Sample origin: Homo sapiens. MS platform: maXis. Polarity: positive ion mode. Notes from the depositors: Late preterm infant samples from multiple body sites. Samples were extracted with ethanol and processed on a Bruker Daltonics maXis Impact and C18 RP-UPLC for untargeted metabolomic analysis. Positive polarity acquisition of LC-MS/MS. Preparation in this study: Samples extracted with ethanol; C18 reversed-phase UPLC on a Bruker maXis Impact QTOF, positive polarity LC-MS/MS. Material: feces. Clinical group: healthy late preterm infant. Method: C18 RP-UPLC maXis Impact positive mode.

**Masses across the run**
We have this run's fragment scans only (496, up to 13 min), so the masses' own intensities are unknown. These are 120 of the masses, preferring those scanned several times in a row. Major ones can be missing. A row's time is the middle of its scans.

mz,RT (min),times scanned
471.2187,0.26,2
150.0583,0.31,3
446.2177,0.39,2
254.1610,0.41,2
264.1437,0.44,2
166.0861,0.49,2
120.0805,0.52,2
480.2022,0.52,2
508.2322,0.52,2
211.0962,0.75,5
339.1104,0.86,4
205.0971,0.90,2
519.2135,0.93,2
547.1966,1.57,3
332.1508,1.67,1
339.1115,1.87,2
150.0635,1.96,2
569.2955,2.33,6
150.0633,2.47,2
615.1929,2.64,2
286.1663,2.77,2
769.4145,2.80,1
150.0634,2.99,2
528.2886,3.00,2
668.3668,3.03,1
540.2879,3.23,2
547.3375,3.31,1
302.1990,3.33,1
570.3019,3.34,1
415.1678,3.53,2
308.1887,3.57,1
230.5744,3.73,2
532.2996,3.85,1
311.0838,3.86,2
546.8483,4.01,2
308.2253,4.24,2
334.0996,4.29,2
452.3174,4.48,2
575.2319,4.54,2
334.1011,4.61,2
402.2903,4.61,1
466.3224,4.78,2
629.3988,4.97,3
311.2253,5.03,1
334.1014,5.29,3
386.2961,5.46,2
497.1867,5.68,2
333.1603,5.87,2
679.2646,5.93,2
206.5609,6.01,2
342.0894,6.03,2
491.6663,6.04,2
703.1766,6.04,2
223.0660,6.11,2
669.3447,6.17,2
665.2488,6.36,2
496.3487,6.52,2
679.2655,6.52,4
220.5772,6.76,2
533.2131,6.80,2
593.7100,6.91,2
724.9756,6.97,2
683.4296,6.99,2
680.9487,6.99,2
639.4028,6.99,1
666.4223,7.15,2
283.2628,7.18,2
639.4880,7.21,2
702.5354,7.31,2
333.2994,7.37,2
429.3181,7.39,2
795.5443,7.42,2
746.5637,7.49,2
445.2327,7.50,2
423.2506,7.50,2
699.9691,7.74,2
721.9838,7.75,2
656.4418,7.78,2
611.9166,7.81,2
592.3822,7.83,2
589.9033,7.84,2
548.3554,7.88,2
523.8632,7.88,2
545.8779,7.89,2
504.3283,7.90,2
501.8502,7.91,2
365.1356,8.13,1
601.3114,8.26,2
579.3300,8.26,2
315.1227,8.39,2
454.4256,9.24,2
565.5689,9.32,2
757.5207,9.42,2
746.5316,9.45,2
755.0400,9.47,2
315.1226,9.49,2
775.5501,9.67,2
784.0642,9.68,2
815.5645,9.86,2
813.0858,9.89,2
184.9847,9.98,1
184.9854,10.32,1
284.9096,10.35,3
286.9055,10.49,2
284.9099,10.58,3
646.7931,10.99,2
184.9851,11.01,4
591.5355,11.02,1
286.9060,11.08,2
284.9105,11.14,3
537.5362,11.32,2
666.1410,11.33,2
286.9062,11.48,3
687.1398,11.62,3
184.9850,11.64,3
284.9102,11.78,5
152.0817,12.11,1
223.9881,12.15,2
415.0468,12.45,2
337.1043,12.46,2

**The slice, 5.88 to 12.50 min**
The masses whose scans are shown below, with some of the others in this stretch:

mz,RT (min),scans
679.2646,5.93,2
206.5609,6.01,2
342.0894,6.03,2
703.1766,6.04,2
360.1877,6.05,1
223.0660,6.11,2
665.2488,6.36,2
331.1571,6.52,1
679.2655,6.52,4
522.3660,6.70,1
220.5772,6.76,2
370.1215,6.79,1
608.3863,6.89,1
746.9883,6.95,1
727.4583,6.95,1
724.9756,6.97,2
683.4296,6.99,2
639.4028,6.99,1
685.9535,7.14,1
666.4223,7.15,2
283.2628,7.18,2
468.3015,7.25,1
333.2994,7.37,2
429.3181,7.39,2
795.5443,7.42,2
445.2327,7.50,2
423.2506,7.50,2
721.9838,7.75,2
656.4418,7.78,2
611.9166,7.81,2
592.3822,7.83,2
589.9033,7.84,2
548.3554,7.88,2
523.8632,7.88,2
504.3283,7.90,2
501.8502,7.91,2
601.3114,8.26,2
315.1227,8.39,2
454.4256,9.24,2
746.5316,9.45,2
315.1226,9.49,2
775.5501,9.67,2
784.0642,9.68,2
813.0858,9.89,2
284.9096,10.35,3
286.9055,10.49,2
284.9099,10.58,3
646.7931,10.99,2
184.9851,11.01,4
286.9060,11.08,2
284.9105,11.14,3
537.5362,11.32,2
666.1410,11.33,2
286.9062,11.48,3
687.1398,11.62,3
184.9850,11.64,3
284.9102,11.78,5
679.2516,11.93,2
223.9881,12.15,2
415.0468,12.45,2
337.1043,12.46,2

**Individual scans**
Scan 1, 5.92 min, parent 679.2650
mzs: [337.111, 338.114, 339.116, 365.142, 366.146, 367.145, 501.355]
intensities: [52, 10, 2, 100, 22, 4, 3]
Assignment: Candidate ion formulas, none certain: C33H43O15+ 0.24. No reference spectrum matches.

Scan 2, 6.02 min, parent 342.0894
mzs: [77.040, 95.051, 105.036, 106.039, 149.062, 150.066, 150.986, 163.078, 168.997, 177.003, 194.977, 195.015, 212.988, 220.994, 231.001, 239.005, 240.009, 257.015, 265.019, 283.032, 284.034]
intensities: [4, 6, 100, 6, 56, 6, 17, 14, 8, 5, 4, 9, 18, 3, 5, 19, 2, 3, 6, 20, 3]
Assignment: By mass alone: 95.051 C6H7O+. Candidate ion formulas, none certain: C17H16N3O3S+ 0.20. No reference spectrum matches.

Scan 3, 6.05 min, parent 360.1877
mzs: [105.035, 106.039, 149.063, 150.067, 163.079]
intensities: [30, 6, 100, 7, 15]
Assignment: Best ion formula, uncertain: C13H30NO10+. The call may need more than this one scan. Some main peaks are unassigned, so the spectrum may be mixed.

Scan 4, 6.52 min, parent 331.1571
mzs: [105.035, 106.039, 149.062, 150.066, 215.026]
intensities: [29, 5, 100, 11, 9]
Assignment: Best ion formula, uncertain: C19H23O5+. The call may need more than this one scan. Some main peaks are unassigned, so the spectrum may be mixed.

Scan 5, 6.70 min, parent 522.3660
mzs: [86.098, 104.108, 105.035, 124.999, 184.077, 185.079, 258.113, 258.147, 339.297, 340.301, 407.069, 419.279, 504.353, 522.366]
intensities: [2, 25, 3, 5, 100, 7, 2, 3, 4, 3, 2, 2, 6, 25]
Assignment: By mass alone: 104.108 C5H14NO+. No formula scored well. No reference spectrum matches.

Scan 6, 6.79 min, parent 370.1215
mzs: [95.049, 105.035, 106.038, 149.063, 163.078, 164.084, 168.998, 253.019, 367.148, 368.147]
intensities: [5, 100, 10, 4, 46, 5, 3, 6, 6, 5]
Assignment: Candidate ion formulas, none certain: C19H20N3O3S+ 0.46. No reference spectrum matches.

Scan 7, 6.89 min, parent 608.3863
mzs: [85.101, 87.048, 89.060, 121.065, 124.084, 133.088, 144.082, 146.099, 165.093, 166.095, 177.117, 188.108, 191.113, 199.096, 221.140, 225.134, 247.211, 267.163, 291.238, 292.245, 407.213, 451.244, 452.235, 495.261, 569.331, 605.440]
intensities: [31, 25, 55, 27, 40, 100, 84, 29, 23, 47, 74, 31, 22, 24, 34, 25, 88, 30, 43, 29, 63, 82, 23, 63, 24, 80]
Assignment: Best ion formula, uncertain: C26H58NO14+. Estimated probability 0.76. Class: Organooxygen compounds. A better scan would help confirm this.
Annotated peaks: 292.245 C15H34NO4+ | 225.134 C9H21O6+ | 221.140 C10H21O5+ | 199.096 C10H15O4+ | 188.108 C12H14NO+ | 165.093 C10H13O2+ | 121.065 C8H9O+ | 89.060 C4H9O2+ | 85.101 C6H13+

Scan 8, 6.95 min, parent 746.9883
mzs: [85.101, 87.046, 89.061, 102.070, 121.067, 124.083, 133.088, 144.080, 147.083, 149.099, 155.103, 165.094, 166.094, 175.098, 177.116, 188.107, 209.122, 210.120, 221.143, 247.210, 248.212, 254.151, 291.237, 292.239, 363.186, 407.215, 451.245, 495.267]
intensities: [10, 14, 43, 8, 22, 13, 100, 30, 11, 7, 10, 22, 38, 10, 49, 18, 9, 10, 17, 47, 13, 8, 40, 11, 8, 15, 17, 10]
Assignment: By mass alone: 89.061 C4H9O2+, 87.046 C4H7O2+, 85.101 C6H13+. No formula scored well. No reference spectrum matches.

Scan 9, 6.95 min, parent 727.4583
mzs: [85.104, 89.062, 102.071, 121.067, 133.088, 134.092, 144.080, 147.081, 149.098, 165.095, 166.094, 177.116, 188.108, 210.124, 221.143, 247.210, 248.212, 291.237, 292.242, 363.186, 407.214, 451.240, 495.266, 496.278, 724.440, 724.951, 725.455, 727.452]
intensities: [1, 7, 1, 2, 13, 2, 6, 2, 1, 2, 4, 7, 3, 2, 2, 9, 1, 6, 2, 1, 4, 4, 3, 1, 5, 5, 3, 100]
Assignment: Best ion formula, uncertain: C37H68NaO12+. Another ion of the same compound would help confirm this.

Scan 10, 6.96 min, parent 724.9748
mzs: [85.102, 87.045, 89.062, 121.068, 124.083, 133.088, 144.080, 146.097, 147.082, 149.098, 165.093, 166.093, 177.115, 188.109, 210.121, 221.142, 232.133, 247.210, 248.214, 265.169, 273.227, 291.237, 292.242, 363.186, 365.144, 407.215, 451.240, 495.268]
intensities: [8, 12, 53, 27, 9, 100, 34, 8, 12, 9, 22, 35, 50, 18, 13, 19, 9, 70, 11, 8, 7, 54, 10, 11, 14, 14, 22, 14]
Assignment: By mass alone: 87.045 C4H7O2+, 85.102 C6H13+. No formula scored well. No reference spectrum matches.

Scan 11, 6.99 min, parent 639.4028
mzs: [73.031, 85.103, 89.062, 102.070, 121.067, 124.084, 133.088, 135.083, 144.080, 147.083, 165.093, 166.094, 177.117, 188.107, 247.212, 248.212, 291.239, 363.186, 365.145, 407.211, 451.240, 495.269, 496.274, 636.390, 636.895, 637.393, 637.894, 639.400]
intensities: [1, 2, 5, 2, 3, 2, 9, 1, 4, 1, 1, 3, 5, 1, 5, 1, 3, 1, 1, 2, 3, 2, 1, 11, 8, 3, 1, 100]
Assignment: Best ion formula, uncertain: C33H60NaO10+. A better scan would help confirm this.

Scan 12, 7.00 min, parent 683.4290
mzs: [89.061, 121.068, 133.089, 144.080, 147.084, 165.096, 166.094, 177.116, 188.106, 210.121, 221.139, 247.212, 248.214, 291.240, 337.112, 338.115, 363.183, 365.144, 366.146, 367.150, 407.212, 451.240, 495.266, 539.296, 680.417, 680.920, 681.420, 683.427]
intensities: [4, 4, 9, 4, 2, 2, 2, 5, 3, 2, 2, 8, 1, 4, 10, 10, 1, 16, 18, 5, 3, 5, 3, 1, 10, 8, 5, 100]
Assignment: Best ion formula, uncertain: C35H64NaO11+. A better scan would help confirm this.

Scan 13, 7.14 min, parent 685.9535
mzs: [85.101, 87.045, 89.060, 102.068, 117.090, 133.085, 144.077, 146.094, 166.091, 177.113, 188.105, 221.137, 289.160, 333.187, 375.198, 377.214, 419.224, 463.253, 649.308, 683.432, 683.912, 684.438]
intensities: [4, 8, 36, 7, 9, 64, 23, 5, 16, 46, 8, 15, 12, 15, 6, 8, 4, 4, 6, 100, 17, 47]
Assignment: By mass alone: 89.060 C4H9O2+, 87.045 C4H7O2+. No formula scored well. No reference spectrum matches.

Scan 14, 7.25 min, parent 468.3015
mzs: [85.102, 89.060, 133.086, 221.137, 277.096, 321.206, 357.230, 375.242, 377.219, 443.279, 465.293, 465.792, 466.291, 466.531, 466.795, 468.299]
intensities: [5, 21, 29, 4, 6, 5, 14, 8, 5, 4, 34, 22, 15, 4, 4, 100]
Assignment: By mass alone: 89.060 C4H9O2+, 85.102 C6H13+. No formula scored well. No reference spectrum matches.

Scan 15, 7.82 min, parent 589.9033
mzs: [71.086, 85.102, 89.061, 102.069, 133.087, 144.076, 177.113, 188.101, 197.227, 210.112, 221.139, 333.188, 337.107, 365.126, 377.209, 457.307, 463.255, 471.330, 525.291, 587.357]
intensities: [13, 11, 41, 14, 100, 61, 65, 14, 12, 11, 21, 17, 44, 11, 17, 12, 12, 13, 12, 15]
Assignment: By mass alone: 89.061 C4H9O2+, 85.102 C6H13+, 71.086 C5H11+. No formula scored well. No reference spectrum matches.

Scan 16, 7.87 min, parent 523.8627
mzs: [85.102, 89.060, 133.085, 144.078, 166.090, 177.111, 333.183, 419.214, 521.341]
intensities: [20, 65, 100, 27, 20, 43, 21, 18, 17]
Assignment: By mass alone: 89.060 C4H9O2+, 85.102 C6H13+. No formula scored well. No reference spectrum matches.

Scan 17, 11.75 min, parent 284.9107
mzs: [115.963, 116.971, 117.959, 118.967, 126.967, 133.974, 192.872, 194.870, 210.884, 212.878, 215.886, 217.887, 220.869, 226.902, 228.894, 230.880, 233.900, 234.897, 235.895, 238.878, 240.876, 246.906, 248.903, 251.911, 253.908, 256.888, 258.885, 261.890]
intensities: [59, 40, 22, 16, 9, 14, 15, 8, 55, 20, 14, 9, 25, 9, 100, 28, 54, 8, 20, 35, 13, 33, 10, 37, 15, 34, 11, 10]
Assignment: Reads as inorganic or metal-containing ion. Estimated probability 0.80.

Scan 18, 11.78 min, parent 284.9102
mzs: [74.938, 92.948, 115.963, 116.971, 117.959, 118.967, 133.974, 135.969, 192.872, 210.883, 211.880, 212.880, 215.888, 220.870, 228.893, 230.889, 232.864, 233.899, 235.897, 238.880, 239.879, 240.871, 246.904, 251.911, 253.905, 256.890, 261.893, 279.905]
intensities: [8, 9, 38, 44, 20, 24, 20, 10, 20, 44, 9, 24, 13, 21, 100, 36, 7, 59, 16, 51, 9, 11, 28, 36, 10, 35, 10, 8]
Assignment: Reads as inorganic or metal-containing ion. Estimated probability 0.80.

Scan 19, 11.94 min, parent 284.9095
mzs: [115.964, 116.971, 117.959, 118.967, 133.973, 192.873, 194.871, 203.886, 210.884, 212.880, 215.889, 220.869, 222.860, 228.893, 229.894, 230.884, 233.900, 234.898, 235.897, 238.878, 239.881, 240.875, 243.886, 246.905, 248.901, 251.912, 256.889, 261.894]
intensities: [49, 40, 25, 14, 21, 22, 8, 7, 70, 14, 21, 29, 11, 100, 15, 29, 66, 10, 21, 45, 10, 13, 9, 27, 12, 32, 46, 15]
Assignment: Reads as inorganic or metal-containing ion. Estimated probability 0.80.

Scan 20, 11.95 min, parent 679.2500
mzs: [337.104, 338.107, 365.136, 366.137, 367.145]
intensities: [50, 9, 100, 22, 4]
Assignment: Candidate ion formulas, none certain: C29H43O18+ 0.09. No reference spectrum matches.

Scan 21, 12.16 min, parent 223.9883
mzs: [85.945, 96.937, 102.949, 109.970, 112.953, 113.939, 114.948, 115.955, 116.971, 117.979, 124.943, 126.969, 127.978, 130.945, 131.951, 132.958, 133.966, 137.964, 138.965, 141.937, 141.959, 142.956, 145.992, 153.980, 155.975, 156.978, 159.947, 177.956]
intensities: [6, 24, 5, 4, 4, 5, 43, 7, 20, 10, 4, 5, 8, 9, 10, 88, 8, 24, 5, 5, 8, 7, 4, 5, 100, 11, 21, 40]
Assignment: Reads as inorganic or metal-containing ion. Estimated probability 0.80.

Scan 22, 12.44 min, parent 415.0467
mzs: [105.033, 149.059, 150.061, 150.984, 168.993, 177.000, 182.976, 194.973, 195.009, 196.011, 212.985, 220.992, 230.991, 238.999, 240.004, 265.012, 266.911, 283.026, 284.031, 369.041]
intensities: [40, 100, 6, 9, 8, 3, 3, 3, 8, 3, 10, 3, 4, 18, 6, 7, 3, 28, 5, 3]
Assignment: No formula scored well. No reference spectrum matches.

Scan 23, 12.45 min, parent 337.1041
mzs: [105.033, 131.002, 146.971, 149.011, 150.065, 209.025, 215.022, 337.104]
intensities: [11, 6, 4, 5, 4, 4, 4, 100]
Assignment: Likely Diethylene glycol dibenzoate, O=C(OCCOCCOC(=O)c1ccccc1)c1ccccc1 (C18H18O5, [M+Na]+). A better scan would help confirm this. Estimated probability 0.78.
Candidates for C18H18O5 [M+Na]+, with the chance of each: Diethylene glycol dibenzoate, O=C(OCCOCCOC(=O)c1ccccc1)c1ccccc1: 78% | none of these: 22%
Annotated peaks: 337.104 C18H18NaO5+ (precursor) | 105.033 C7H5O+ benzoyl

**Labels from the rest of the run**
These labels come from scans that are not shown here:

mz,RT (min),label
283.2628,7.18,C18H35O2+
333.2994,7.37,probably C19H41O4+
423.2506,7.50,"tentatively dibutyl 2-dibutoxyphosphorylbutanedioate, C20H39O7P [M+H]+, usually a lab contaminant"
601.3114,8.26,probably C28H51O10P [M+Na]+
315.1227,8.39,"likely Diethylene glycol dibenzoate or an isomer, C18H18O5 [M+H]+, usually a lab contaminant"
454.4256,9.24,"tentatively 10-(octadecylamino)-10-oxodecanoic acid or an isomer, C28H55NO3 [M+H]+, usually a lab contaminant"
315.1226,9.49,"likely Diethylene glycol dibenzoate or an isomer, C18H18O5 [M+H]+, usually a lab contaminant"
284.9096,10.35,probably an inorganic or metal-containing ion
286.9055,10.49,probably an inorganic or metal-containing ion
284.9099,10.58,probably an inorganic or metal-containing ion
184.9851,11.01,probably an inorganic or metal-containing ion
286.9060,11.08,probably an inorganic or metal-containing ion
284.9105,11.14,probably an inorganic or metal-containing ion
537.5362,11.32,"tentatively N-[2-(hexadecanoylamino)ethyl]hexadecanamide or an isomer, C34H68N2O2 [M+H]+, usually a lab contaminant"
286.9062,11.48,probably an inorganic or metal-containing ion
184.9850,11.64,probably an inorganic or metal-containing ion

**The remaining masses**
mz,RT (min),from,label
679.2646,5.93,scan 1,unlabelled
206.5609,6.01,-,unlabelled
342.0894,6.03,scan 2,unlabelled
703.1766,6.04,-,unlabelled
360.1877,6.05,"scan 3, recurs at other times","tentatively C13H30NO10+ (the spectrum may be mixed) (perhaps background, or a peak's tail)"
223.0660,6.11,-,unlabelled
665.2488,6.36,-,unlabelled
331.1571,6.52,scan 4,tentatively C19H23O5+ (the spectrum may be mixed)
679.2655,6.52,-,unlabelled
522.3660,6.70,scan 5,unlabelled
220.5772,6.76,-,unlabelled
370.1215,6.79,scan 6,unlabelled
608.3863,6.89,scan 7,tentatively C26H58NO14+
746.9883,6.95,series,"probably a PEG-type polymer or detergent, one of a series with steps of C2H4O"
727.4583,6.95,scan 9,tentatively C37H68NaO12+
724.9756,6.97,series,"probably a PEG-type polymer or detergent, one of a series with steps of C2H4O"
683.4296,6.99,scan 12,tentatively C35H64NaO11+
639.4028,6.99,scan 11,tentatively C33H60NaO10+
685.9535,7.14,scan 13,unlabelled
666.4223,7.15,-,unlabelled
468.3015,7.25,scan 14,unlabelled
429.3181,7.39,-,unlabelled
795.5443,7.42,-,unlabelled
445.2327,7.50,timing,"probably [M+Na]+ of the molecule that gives 423.2506 (tentatively dibutyl 2-dibutoxyphosphorylbutanedioate), usually a lab contaminant"
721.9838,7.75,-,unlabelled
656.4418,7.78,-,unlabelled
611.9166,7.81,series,"probably a PEG-type polymer or detergent, one of a series with steps of C2H4O"
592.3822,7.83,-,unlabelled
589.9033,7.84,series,"probably a PEG-type polymer or detergent, one of a series with steps of C2H4O"
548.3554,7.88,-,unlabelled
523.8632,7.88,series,"probably a PEG-type polymer or detergent, one of a series with steps of C2H4O"
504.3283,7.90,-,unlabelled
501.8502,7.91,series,"probably a PEG-type polymer or detergent, one of a series with steps of C2H4O"
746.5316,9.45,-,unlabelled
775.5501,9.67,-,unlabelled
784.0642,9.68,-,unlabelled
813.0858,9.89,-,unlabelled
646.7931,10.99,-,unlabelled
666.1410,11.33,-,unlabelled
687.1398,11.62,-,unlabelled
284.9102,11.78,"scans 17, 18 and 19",probably an inorganic or metal-containing ion
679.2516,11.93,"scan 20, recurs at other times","unlabelled (perhaps background, or a peak's tail)"
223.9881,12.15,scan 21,probably an inorganic or metal-containing ion
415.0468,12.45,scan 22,unlabelled
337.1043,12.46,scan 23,"likely Diethylene glycol dibenzoate, C18H18O5 [M+Na]+, usually a lab contaminant"

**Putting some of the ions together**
- At 7.50 min, 2 masses probably come from one molecule, tentatively dibutyl 2-dibutoxyphosphorylbutanedioate (C20H39O7P), usually a lab contaminant: 423.2506 [M+H]+ and 445.2327 [M+Na]+.